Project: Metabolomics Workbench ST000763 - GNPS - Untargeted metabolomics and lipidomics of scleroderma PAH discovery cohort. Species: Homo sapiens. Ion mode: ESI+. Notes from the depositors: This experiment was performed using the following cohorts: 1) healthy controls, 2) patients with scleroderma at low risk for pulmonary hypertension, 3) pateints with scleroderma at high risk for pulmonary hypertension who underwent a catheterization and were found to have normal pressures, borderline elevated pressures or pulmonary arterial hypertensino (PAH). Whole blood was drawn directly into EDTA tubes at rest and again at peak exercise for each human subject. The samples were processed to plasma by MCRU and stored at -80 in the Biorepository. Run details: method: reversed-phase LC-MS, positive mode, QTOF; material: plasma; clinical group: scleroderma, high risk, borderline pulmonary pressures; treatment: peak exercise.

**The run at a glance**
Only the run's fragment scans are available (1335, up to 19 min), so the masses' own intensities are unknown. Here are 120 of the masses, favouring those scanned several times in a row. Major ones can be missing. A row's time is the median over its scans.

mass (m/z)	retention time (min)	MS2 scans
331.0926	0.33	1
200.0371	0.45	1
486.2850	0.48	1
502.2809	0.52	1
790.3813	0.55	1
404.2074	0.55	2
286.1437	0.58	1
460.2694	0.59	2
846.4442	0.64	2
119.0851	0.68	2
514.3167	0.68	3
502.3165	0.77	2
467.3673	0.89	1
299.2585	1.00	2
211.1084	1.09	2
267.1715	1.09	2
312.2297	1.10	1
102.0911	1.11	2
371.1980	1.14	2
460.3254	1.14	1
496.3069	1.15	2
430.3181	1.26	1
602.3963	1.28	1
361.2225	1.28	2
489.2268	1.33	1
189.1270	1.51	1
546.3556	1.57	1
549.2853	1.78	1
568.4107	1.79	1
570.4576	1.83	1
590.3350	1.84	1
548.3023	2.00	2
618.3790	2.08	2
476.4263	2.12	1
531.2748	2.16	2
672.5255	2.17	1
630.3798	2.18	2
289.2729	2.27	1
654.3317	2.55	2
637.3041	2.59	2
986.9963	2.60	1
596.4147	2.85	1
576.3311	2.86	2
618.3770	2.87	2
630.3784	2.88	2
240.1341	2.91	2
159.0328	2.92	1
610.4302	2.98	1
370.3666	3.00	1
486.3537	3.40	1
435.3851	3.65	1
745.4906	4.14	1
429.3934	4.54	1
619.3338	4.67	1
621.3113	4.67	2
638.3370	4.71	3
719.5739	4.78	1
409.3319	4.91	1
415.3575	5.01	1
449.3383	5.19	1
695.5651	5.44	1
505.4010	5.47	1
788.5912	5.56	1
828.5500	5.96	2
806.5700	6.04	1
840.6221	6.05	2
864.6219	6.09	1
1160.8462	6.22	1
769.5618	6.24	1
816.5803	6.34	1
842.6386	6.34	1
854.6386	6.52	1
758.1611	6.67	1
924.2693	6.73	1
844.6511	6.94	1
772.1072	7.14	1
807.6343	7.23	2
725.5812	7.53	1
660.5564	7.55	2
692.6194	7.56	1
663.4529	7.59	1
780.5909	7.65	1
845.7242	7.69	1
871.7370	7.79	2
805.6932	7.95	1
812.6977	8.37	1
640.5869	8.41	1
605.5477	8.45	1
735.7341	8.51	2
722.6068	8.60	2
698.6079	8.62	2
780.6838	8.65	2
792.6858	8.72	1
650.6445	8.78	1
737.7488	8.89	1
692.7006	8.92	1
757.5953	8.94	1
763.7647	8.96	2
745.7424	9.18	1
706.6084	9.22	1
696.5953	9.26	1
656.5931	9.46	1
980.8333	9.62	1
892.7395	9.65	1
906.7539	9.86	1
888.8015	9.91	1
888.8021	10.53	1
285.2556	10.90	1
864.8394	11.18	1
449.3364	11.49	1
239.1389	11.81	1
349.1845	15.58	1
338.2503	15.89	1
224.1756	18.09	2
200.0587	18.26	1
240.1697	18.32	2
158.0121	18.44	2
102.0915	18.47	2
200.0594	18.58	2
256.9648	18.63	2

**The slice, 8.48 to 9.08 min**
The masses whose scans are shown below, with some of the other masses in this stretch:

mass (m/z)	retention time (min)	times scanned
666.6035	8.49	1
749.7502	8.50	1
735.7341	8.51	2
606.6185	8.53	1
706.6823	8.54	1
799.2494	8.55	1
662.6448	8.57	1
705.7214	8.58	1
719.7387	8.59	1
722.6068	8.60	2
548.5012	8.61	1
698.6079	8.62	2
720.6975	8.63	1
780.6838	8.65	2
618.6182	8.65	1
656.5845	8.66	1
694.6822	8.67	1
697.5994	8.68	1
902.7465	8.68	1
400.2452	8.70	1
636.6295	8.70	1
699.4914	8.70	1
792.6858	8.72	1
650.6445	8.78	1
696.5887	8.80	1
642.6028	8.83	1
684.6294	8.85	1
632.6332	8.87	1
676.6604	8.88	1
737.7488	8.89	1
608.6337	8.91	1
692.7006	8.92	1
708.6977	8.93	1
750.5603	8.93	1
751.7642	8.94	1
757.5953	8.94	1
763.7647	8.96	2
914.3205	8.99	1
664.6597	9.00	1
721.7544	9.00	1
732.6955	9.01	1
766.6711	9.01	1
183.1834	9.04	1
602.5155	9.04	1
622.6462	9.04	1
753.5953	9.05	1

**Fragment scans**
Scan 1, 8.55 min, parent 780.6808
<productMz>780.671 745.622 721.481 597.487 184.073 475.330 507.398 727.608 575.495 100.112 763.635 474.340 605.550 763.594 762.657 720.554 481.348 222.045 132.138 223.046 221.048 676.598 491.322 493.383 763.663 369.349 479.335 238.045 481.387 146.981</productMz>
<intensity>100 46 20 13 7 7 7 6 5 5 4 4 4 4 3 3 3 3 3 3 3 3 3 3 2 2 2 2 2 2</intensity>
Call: By mass alone: 132.138 C7H18NO+, 100.112 C6H14N+.

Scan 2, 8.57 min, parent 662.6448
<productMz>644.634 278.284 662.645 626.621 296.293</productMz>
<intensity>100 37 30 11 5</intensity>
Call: Losses from the precursor: H2O to 644.634. Assigned ions: 644.634 C43H82NO2+, 278.284 C19H36N+. Tentatively the lipid Cer 43:2;O2 (C43H83NO3, [M+H]+). Estimated probability 0.59.

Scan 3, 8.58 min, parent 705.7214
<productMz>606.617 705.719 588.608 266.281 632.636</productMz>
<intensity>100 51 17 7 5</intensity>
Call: Candidate ion formulas, none certain: C46H93N2O2+, score 0.36.

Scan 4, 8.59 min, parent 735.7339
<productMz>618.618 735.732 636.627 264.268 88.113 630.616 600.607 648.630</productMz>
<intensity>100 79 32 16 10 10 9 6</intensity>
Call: Peaks explained: 648.630 C42H82NO3+, 636.627 C41H82NO3+, 618.618 C41H80NO2+, 264.268 C18H34N+, 88.113 C5H14N+. Tentatively the lipid Cer 47:2;O2 (C47H91NO3, [M+NH4]+). Estimated probability 0.68.

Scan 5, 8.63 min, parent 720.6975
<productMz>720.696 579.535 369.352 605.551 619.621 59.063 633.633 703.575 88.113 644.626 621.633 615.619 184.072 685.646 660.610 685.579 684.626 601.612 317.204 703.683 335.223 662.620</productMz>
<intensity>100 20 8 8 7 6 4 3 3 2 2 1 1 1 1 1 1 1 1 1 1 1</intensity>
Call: Candidate ion formulas, none certain: C45H90N3O3+, score 0.37.

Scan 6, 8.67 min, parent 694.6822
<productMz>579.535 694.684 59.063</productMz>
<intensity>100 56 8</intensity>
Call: Likely inorganic or metal-containing ion. Estimated probability 0.80.

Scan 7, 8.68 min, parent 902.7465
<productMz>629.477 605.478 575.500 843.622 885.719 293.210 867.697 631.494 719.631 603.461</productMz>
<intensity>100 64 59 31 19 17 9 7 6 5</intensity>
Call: Losses from the precursor: NH3 to 885.719. Peaks explained: 885.719 C55H97O8+, 629.477 C39H65O6+, 605.478 C37H65O6+. Tentative composition C55H100NO8+.

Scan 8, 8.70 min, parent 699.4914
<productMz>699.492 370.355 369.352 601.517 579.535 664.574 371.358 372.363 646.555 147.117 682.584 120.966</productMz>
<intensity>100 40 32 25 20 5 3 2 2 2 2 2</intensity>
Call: Losses from the precursor: H3PO4 to 601.517. Fragment formulas: 601.517 C37H70NaO4+, 369.352 C27H45+. Tentative composition C37H73NaO8P+. Estimated probability 0.83. Likely class: Glycerophospholipids.

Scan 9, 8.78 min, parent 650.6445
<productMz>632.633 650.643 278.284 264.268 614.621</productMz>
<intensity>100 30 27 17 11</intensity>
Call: Losses from the precursor: H2O to 632.633, 2 H2O to 614.621. Fragments: 632.633 C42H82NO2+, 614.621 C42H80NO+, 278.284 C19H36N+, 264.268 C18H34N+. Tentatively the lipid Cer 42:1;O2 (C42H83NO3, [M+H]+). Estimated probability 0.53.

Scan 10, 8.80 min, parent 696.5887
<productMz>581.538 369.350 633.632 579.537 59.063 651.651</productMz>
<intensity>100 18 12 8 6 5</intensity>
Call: Fragments: 579.537 C37H71O4+, 369.350 C27H45+. Tentative composition C45H78NO4+. Estimated probability 0.73. Likely class: Steroids and steroid derivatives.

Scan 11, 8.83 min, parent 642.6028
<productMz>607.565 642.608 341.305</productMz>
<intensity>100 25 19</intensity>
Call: Losses from the precursor: H2O + NH3 to 607.565. Assigned ions: 607.565 C39H75O4+, 341.305 C21H41O3+. Tentative composition C39H80NO5+.

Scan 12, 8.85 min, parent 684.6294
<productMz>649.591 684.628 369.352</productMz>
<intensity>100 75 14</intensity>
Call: Losses from the precursor: H2O + NH3 to 649.591. Tentatively the lipid Cer 43:2;O2 (C43H83NO3, [M+Na]+). Another ion of the same compound would help confirm this. Estimated probability 0.59.

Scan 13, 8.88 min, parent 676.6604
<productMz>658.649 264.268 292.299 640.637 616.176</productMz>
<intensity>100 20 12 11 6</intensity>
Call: Composition C44H86NO3+; not identified further. Estimated probability 0.99. Likely class: Sphingolipids.

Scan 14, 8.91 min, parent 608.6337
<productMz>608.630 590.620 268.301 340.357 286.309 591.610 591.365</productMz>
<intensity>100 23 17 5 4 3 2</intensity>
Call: Losses from the precursor: NH3 to 591.610. Tentative composition C40H82NO2+. A better scan would help confirm this.

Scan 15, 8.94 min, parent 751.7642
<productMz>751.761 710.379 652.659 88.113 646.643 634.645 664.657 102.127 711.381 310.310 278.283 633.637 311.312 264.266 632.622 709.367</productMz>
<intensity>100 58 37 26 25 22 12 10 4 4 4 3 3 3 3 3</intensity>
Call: By mass alone: 102.127 C6H16N+, 88.113 C5H14N+.

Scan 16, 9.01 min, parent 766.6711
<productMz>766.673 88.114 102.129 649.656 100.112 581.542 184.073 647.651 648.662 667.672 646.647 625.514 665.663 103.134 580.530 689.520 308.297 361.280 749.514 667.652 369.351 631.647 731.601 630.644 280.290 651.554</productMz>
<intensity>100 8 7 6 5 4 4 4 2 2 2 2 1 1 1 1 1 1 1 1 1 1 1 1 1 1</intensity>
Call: By mass alone: 102.129 C6H16N+, 100.112 C6H14N+.

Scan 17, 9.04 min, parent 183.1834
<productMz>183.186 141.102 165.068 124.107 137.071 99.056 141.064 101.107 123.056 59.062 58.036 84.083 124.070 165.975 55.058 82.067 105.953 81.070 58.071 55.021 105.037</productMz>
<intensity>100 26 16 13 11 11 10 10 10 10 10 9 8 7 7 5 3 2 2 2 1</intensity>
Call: No annotation.

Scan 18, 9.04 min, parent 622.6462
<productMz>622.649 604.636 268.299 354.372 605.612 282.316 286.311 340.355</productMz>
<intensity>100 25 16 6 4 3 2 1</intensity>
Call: Losses from the precursor: H2O to 604.636. Fragment formulas: 354.372 C23H48NO+, 286.311 C18H40NO+, 282.316 C19H40N+, 268.299 C18H38N+. Likely formula C41H83NO2 ([M+H]+, ion C41H84NO2+).

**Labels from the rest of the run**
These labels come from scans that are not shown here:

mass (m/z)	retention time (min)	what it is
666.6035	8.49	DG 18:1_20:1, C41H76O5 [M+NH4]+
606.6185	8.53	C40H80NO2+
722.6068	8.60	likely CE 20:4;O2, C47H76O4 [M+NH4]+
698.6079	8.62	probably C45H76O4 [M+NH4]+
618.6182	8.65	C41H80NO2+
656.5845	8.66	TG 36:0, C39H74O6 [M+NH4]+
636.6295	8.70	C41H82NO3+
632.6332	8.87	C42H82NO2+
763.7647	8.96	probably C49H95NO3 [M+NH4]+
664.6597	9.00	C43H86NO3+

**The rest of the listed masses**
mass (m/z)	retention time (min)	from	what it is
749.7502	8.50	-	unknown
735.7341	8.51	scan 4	tentatively Cer 47:2;O2, C47H91NO3 [M+NH4]+
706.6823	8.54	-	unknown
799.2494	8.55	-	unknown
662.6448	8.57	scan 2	tentatively Cer 43:2;O2, C43H83NO3 [M+H]+
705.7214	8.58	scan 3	unknown
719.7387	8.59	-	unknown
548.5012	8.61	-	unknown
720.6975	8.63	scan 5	unknown
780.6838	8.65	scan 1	unknown
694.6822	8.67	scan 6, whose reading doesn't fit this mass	unknown
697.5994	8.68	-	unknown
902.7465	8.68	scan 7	tentatively C55H100NO8+
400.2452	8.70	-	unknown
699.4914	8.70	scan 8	tentatively C37H73NaO8P+
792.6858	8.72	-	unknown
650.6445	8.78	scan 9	tentatively Cer 42:1;O2, C42H83NO3 [M+H]+
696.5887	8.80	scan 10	tentatively C45H78NO4+
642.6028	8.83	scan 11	tentatively C39H80NO5+
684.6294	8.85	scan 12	tentatively Cer 43:2;O2, C43H83NO3 [M+Na]+
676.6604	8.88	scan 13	C44H86NO3+
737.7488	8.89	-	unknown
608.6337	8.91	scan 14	tentatively C40H82NO2+
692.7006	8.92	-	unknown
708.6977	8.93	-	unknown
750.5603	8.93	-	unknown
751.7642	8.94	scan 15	unknown
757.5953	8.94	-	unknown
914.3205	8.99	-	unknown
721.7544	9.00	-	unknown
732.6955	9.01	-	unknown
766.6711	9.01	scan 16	unknown
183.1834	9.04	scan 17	unknown
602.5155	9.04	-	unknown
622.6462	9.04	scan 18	probably C41H83NO2 [M+H]+
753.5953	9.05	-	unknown